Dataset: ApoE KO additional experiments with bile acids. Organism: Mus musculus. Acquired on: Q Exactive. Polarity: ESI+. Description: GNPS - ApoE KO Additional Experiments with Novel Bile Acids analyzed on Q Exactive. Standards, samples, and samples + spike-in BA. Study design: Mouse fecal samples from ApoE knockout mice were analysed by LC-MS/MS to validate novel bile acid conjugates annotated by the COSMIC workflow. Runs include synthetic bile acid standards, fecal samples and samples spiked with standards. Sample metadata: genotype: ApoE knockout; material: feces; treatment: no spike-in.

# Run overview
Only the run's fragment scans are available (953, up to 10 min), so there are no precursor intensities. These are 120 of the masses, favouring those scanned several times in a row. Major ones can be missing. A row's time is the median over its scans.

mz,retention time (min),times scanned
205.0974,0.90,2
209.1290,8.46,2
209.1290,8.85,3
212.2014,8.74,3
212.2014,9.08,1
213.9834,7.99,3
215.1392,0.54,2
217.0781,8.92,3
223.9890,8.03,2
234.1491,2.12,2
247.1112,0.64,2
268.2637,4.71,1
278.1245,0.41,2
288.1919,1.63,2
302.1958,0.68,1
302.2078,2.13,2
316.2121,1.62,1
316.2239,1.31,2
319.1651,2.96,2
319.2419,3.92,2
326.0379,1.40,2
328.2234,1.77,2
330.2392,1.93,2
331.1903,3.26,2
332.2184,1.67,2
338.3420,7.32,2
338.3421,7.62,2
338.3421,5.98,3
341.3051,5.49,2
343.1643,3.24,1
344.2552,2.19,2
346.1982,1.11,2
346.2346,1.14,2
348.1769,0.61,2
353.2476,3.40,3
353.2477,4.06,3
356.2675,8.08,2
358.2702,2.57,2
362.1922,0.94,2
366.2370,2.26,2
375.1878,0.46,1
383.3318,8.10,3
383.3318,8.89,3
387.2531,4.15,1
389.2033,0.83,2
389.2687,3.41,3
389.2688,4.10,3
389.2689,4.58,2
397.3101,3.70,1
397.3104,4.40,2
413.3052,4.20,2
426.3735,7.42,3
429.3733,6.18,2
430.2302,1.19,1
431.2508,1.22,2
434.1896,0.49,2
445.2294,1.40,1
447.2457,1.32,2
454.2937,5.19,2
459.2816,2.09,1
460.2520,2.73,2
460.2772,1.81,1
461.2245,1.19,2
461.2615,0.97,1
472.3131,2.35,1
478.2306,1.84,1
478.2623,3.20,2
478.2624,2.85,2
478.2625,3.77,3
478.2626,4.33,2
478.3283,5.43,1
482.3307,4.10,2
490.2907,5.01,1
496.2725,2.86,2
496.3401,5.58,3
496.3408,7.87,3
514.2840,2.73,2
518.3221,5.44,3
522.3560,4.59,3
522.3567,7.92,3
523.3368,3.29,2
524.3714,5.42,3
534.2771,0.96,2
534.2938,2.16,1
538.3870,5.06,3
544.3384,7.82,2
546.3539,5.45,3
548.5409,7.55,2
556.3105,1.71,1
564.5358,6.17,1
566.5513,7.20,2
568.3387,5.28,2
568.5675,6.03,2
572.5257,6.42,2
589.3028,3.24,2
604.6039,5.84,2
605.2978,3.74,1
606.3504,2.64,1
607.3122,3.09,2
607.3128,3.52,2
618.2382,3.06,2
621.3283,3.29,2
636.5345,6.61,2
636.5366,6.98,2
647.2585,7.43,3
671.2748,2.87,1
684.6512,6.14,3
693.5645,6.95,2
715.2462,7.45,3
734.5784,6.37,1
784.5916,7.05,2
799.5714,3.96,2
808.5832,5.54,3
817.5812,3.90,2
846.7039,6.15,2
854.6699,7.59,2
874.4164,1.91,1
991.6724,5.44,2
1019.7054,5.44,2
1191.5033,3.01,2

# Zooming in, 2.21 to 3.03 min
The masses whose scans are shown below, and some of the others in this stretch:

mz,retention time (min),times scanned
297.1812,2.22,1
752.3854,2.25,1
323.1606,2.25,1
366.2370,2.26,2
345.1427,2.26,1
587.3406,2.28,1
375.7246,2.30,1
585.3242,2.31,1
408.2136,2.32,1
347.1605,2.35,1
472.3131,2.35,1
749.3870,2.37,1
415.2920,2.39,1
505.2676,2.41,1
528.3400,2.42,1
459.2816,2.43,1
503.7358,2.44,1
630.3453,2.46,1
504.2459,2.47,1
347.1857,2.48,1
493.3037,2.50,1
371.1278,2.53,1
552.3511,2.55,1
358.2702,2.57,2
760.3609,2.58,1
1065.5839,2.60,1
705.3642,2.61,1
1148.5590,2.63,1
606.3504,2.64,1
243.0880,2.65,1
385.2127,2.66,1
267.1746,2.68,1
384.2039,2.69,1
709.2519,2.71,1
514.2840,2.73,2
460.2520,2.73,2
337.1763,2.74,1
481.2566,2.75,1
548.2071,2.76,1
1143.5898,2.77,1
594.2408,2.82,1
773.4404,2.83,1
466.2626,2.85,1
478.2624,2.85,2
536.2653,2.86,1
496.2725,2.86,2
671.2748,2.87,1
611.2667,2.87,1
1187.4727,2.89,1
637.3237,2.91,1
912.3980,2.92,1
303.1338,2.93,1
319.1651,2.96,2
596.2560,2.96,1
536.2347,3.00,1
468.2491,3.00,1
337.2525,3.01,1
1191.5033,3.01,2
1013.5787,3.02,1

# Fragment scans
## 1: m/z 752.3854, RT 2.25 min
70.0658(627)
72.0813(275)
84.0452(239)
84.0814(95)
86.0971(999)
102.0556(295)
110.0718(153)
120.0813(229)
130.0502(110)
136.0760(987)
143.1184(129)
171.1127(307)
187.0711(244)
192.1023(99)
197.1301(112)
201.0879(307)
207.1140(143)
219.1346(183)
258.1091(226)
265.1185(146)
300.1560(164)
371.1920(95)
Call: Fragments with one fitting formula: 143.1184 C7H15N2O+, 136.0760 C8H10NO+, 130.0502 C5H8NO3+, 120.0813 C8H10N+, 110.0718 C5H8N3+, 102.0556 C4H8NO2+, 86.0971 C5H12N+, 84.0814 C5H10N+, 72.0813 C4H10N+, 70.0658 C4H8N+. Possible markers: 136.0760 (tyrosine immonium), 120.0813 (phenylalanine immonium), 110.0718 (histidine immonium).

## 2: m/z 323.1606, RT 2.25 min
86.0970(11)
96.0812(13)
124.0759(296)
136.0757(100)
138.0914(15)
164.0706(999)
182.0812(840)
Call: Ion formula probably C16H23N2O5+.
Annotated peaks: 124.0759: C7H10NO+; 136.0757: C8H10NO+; 164.0706: C9H10NO2+; 182.0812: C9H12NO3+

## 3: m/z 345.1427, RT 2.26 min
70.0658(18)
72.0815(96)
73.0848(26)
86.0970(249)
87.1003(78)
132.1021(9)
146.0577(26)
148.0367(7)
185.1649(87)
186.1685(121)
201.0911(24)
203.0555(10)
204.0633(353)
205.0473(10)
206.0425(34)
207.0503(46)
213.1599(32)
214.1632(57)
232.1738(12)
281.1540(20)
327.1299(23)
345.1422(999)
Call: Fragments with one fitting formula: 86.0970 C5H12N+, 72.0815 C4H10N+. Possible markers: 86.0970 (leucine or isoleucine immonium).

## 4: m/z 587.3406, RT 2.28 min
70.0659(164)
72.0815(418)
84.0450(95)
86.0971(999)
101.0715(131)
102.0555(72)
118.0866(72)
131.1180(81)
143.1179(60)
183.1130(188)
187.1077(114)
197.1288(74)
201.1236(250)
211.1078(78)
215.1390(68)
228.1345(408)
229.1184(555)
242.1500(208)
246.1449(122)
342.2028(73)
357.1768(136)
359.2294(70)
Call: Ion formula probably C26H47N6O9+.
Annotated peaks: 70.0659: C4H8N+; 72.0815: C4H10N+; 84.0450: C4H6NO+; 86.0971: C5H12N+; 101.0715: C4H9N2O+; 102.0555: C4H8NO2+; 118.0866: C5H12NO2+; 131.1180: C6H15N2O+; 143.1179: C7H15N2O+; 183.1130: C9H15N2O2+; 187.1077: C8H15N2O3+; 197.1288: C10H17N2O2+; 201.1236: C9H17N2O3+; 211.1078: C10H15N2O3+; 215.1390: C10H19N2O3+; 228.1345: C10H18N3O3+; 229.1184: C10H17N2O4+; 242.1500: C11H20N3O3+; 246.1449: C10H20N3O4+; 342.2028: C16H28N3O5+; 357.1768: C15H25N4O6+; 359.2294: C16H31N4O5+

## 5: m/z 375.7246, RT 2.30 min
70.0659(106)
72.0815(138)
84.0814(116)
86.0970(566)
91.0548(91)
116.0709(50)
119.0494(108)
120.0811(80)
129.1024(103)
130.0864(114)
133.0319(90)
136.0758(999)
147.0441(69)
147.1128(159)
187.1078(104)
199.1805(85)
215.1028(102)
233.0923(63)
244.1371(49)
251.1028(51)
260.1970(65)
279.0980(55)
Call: Fragments with one fitting formula: 147.1128 C6H15N2O2+, 136.0758 C8H10NO+, 130.0864 C6H12NO2+, 129.1024 C6H13N2O+, 120.0811 C8H10N+, 91.0548 C7H7+, 86.0970 C5H12N+, 84.0814 C5H10N+, 72.0815 C4H10N+, 70.0659 C4H8N+. Possible markers: 136.0758 (tyrosine immonium), 86.0970 (leucine or isoleucine immonium).

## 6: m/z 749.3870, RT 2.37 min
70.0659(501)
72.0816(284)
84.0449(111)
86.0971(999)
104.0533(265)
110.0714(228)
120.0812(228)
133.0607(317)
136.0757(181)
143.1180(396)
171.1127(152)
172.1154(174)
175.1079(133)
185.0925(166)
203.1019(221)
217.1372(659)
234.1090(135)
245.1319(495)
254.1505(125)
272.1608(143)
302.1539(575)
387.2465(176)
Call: Fragments with one fitting formula: 143.1180 C7H15N2O+, 136.0757 C8H10NO+, 120.0812 C8H10N+, 110.0714 C5H8N3+, 86.0971 C5H12N+, 84.0449 C4H6NO+, 72.0816 C4H10N+, 70.0659 C4H8N+. Possible markers: 136.0757 (tyrosine immonium), 120.0812 (phenylalanine immonium), 110.0714 (histidine immonium).

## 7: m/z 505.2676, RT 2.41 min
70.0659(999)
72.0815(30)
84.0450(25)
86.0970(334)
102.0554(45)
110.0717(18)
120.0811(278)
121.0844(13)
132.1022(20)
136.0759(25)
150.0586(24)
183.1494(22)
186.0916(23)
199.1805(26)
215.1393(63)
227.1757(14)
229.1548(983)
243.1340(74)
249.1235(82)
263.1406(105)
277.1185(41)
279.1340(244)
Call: C25H37N4O7+; most likely C25H36N4O7 as [M+H]+. No structure assigned.
Annotated peaks: 70.0659: C4H8N+; 86.0970: C5H12N+; 102.0554: C4H8NO2+; 120.0811: C8H10N+; 215.1393: C10H19N2O3+; 229.1548: C11H21N2O3+; 243.1340: C11H19N2O4+; 249.1235: C13H17N2O3+; 263.1406: C14H19N2O3+; 277.1185: C14H17N2O4+; 279.1340: C14H19N2O4+

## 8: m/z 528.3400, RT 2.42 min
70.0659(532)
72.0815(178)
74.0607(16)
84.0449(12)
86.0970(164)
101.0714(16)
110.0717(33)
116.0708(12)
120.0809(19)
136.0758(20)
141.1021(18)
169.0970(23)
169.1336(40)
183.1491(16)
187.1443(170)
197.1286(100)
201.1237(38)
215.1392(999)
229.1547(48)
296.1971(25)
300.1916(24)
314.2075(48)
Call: Fragments with one fitting formula: 86.0970 C5H12N+, 72.0815 C4H10N+, 70.0659 C4H8N+. Possible markers: 86.0970 (leucine or isoleucine immonium), 70.0659 (proline immonium).

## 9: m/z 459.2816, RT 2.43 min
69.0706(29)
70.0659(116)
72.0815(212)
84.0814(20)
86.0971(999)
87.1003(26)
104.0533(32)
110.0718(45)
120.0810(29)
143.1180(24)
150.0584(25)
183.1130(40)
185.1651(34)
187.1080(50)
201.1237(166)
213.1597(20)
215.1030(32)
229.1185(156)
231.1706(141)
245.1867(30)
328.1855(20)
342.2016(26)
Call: [M+H]+ of C21H38N4O7; a weak lead is CCC(C)C(N)C(=O)NC(CC(C)C)C(=O)NC(CC(=O)O)C(=O)NC(C(=O)O)C(C)C or something close to it. Likely class: Polypeptides.
Annotated peaks: 70.0659: C4H8N+; 72.0815: C4H10N+; 86.0971: C5H12N+; 110.0718: C5H8N3+; 187.1080: C8H15N2O3+; 201.1237: C9H17N2O3+; 229.1185: C10H17N2O4+; 231.1706: C11H23N2O3+

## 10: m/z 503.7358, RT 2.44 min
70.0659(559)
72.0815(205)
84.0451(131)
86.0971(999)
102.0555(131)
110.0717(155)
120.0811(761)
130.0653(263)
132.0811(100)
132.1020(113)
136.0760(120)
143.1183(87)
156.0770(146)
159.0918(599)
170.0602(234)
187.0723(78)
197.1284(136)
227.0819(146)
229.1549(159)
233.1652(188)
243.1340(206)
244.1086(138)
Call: Fragments with one fitting formula: 159.0918 C10H11N2+, 156.0770 C6H10N3O2+, 143.1183 C7H15N2O+, 136.0760 C8H10NO+, 132.1020 C6H14NO2+, 132.0811 C9H10N+, 130.0653 C9H8N+, 120.0811 C8H10N+, 110.0717 C5H8N3+, 102.0555 C4H8NO2+, 86.0971 C5H12N+, 84.0451 C4H6NO+, 72.0815 C4H10N+, 70.0659 C4H8N+. Possible markers: 159.0918 (tryptophan immonium), 130.0653 (indole methylene), 120.0811 (phenylalanine immonium).

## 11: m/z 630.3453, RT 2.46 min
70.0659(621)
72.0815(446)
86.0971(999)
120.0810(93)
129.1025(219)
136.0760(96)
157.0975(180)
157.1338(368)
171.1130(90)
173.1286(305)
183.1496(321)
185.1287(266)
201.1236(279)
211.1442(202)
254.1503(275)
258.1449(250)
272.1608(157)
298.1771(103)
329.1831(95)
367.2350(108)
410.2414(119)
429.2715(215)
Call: Fragments with one fitting formula: 173.1286 C8H17N2O2+, 171.1130 C8H15N2O2+, 157.1338 C8H17N2O+, 157.0975 C7H13N2O2+, 136.0760 C8H10NO+, 129.1025 C6H13N2O+, 120.0810 C8H10N+, 86.0971 C5H12N+, 72.0815 C4H10N+, 70.0659 C4H8N+. Possible markers: 86.0971 (leucine or isoleucine immonium), 70.0659 (proline immonium).

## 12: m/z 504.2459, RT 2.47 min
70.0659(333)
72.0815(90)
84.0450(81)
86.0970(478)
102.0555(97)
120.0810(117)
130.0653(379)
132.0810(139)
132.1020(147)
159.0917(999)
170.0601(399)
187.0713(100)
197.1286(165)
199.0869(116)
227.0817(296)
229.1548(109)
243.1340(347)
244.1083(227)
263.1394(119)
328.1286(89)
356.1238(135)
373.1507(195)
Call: Ion formula probably C24H34N5O7+.
Annotated peaks: 70.0659: C4H8N+; 72.0815: C4H10N+; 84.0450: C4H6NO+; 86.0970: C5H12N+; 102.0555: C4H8NO2+; 120.0810: C8H10N+; 130.0653: C9H8N+; 132.0810: C9H10N+; 132.1020: C6H14NO2+; 159.0917: C10H11N2+; 170.0601: C11H8NO+; 187.0713: C7H11N2O4+; 197.1286: C10H17N2O2+; 199.0869: C12H11N2O+; 227.0817: C13H11N2O2+; 229.1548: C11H21N2O3+; 243.1340: C11H19N2O4+; 244.1083: C13H14N3O2+; 263.1394: C14H19N2O3+; 328.1286: C17H18N3O4+; 356.1238: C18H18N3O5+; 373.1507: C18H21N4O5+

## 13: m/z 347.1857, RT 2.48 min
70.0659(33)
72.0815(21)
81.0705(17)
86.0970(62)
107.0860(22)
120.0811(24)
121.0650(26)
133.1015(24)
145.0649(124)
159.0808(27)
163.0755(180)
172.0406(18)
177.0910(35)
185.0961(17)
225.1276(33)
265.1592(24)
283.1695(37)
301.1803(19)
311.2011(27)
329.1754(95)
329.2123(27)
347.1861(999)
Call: Precursor loses H2O to 329.1754, CH2O2 to 301.1803, CH2O2 + H2O to 283.1695. Fragments with one fitting formula: 133.1015 C10H13+, 121.0650 C8H9O+, 120.0811 C8H10N+, 107.0860 C8H11+, 86.0970 C5H12N+, 81.0705 C6H9+, 72.0815 C4H10N+, 70.0659 C4H8N+. Possible markers: 86.0970 (leucine or isoleucine immonium), 70.0659 (proline immonium).

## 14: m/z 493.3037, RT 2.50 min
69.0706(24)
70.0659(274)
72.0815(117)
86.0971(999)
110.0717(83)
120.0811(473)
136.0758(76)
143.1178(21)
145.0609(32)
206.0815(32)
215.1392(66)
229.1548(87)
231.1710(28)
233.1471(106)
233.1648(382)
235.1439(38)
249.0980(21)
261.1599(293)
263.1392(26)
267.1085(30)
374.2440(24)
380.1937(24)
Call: Fragments with one fitting formula: 136.0758 C8H10NO+, 120.0811 C8H10N+, 110.0717 C5H8N3+, 86.0971 C5H12N+, 72.0815 C4H10N+, 70.0659 C4H8N+. Possible markers: 120.0811 (phenylalanine immonium), 86.0971 (leucine or isoleucine immonium), 70.0659 (proline immonium).

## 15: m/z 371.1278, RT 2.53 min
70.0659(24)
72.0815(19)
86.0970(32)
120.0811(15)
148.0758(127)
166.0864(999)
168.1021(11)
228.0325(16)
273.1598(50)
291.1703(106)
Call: Formula candidates: C16H23N2O6S+ 0.77. Top candidate: [M+H]+ of C16H22N2O6S. If C16H23N2O6S+: fragments: 291.1703 C16H23N2O3+, 273.1598 C16H21N2O2+, 166.0864 C9H12NO2+, 148.0758 C9H10NO+. Precursor loses SO3 to 291.1703.

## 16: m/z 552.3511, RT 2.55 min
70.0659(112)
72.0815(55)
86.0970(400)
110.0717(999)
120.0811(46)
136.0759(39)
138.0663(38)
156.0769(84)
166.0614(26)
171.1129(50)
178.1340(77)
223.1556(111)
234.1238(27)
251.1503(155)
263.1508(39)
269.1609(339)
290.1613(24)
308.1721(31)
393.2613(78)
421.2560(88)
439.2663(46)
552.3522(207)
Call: Ion formula probably C26H46N7O6+.
Annotated peaks: 70.0659: C4H8N+; 72.0815: C4H10N+; 86.0970: C5H12N+; 110.0717: C5H8N3+; 120.0811: C8H10N+; 156.0769: C6H10N3O2+; 171.1129: C8H15N2O2+; 178.1340: C10H16N3+; 223.1556: C11H19N4O+; 269.1609: C12H21N4O3+; 393.2613: C19H33N6O3+; 421.2560: C20H33N6O4+; 439.2663: C20H35N6O5+; 552.3522: precursor

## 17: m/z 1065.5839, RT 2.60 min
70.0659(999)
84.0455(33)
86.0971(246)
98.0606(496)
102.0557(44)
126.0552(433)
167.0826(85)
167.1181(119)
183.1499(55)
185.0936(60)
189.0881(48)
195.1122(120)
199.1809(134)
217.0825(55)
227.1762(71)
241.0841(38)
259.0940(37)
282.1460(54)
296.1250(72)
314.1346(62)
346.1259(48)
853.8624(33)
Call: Fragments with one fitting formula: 167.1181 C9H15N2O+, 126.0552 C6H8NO2+, 98.0606 C5H8NO+, 86.0971 C5H12N+, 70.0659 C4H8N+. Possible markers: 86.0971 (leucine or isoleucine immonium), 70.0659 (proline immonium).

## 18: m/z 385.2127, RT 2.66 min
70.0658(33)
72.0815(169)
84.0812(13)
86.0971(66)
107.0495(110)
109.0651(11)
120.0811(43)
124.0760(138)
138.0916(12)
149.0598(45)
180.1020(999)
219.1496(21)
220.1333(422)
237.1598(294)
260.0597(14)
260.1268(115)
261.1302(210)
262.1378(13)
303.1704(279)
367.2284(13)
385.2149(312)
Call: Composition C22H29N2O4+; not identified further. A better scan would help confirm this.
Annotated peaks: 72.0815: C4H10N+; 86.0971: C5H12N+; 107.0495: C7H7O+; 120.0811: C8H10N+; 124.0760: C7H10NO+; 149.0598: C9H9O2+; 180.1020: C10H14NO2+; 220.1333: C13H18NO2+; 237.1598: C13H21N2O2+; 303.1704: C17H23N2O3+ (C5H6O lost); 385.2149: precursor

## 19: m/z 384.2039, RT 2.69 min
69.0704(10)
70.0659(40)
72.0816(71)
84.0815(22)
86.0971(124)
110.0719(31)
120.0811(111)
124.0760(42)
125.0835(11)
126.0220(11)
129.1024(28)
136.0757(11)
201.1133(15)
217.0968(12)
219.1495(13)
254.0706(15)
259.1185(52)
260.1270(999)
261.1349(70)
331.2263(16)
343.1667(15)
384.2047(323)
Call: Fragments with one fitting formula: 120.0811 C8H10N+, 86.0971 C5H12N+, 72.0816 C4H10N+.

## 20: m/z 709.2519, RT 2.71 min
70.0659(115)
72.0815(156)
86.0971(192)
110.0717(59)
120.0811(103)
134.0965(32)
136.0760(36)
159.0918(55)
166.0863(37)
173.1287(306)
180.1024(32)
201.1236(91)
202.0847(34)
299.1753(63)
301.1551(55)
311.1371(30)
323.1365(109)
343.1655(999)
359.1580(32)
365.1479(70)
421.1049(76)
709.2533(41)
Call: Fragments with one fitting formula: 173.1287 C8H17N2O2+, 159.0918 C10H11N2+, 120.0811 C8H10N+, 110.0717 C5H8N3+, 86.0971 C5H12N+, 72.0815 C4H10N+, 70.0659 C4H8N+. Possible markers: 86.0971 (leucine or isoleucine immonium).

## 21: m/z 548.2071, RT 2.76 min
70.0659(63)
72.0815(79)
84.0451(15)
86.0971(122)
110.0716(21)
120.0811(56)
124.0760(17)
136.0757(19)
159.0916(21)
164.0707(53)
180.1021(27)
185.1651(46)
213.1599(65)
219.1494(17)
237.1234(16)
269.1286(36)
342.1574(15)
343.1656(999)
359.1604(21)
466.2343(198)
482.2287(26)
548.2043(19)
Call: Formula candidates: C26H34N3O8S+ 0.22. Fragments with one fitting formula: 120.0811 C8H10N+, 86.0971 C5H12N+, 72.0815 C4H10N+, 70.0659 C4H8N+.

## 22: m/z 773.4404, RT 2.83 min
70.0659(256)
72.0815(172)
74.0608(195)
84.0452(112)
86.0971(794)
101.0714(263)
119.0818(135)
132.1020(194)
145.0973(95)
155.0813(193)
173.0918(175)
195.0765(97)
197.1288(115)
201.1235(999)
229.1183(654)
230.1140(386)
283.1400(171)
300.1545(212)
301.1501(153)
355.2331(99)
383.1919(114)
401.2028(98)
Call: Fragments with one fitting formula: 173.0918 C7H13N2O3+, 145.0973 C6H13N2O2+, 132.1020 C6H14NO2+, 119.0818 C4H11N2O2+, 101.0714 C4H9N2O+, 86.0971 C5H12N+, 84.0452 C4H6NO+, 74.0608 C3H8NO+, 72.0815 C4H10N+. Possible markers: 86.0971 (leucine or isoleucine immonium).

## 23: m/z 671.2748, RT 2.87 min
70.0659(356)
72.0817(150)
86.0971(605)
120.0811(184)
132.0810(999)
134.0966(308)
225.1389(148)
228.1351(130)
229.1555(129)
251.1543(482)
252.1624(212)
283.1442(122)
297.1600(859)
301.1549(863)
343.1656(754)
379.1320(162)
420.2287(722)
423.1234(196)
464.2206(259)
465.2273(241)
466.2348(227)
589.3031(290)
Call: Fragments with one fitting formula: 134.0966 C9H12N+, 132.0810 C9H10N+, 120.0811 C8H10N+, 86.0971 C5H12N+, 70.0659 C4H8N+. Possible markers: 120.0811 (phenylalanine immonium), 86.0971 (leucine or isoleucine immonium), 70.0659 (proline immonium).

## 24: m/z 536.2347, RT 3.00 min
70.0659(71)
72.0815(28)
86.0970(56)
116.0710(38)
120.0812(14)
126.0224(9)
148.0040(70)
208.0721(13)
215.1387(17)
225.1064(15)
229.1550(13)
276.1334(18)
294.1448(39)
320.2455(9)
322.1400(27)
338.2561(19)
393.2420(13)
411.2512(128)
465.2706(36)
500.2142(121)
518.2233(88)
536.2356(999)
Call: Precursor loses H2O to 518.2233, 2 H2O to 500.2142. Fragments with one fitting formula: 120.0812 C8H10N+, 116.0710 C5H10NO2+, 86.0970 C5H12N+, 72.0815 C4H10N+, 70.0659 C4H8N+. Possible markers: 86.0970 (leucine or isoleucine immonium), 70.0659 (proline immonium).

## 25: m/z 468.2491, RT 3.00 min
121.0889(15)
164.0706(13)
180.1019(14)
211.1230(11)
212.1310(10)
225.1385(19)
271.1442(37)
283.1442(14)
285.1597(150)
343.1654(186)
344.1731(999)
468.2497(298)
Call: Formula candidates: C26H34N3O5+ 0.61. Top candidate: [M+H]+ of C26H33N3O5. If C26H34N3O5+: fragment formulas: 343.1654 C19H23N2O4+, 285.1597 C17H21N2O2+.

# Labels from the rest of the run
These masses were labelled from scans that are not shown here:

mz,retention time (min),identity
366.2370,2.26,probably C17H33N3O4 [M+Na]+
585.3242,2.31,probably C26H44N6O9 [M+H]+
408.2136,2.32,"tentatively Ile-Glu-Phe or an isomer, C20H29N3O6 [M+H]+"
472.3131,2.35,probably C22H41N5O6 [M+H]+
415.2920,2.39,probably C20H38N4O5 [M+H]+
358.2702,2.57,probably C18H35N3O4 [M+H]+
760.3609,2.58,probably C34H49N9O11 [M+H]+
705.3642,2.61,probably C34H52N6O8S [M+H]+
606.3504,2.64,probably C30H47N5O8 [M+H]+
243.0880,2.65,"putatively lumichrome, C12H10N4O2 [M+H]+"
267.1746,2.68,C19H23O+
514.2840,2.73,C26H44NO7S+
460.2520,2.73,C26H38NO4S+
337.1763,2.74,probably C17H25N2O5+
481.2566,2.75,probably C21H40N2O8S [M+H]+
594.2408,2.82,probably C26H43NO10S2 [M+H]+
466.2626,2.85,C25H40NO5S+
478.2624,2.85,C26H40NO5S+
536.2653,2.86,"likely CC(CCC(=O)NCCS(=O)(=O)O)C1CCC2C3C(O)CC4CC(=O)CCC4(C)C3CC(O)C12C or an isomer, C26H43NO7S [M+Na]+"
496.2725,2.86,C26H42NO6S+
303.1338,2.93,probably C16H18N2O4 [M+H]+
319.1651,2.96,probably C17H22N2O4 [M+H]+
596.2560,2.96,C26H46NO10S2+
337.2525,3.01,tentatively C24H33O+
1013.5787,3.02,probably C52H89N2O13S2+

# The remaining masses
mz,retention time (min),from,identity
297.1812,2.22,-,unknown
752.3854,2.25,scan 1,unknown
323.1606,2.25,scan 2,tentatively C16H23N2O5+
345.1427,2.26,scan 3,unknown
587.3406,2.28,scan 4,tentatively C26H47N6O9+
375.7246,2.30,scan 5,unknown
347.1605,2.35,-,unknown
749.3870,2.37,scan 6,unknown
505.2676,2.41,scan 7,probably C25H36N4O7 [M+H]+
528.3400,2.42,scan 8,unknown
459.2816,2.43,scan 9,"tentatively CCC(C)C(N)C(=O)NC(CC(C)C)C(=O)NC(CC(=O)O)C(=O)NC(C(=O)O)C(C)C or an isomer, C21H38N4O7 [M+H]+"
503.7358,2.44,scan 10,unknown
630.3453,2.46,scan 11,unknown
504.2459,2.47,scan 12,tentatively C24H34N5O7+
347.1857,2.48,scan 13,unknown
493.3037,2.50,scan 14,unknown
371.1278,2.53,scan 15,unknown
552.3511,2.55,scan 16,tentatively C26H46N7O6+
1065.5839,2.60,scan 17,unknown
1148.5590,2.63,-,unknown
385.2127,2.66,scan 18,probably C22H29N2O4+
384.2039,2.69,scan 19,unknown
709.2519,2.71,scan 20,unknown
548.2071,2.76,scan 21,unknown
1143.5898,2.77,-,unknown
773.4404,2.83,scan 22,unknown
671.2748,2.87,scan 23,unknown
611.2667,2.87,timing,probably [M+NH4]+ of the molecule that gives 594.2408 (C26H43NO10S2)
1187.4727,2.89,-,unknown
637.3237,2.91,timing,probably [2M+H]+ of the molecule that gives 319.1651 (C17H22N2O4)
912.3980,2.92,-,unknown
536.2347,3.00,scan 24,unknown
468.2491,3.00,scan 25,unknown
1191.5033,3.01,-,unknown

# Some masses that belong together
- At 2.82 min, 2 masses probably come from one molecule, C26H43NO10S2: 594.2408 [M+H]+ and 611.2667 [M+NH4]+.
- At 2.96 min, 2 masses probably come from one molecule, C17H22N2O4: 319.1651 [M+H]+ and 637.3237 [2M+H]+.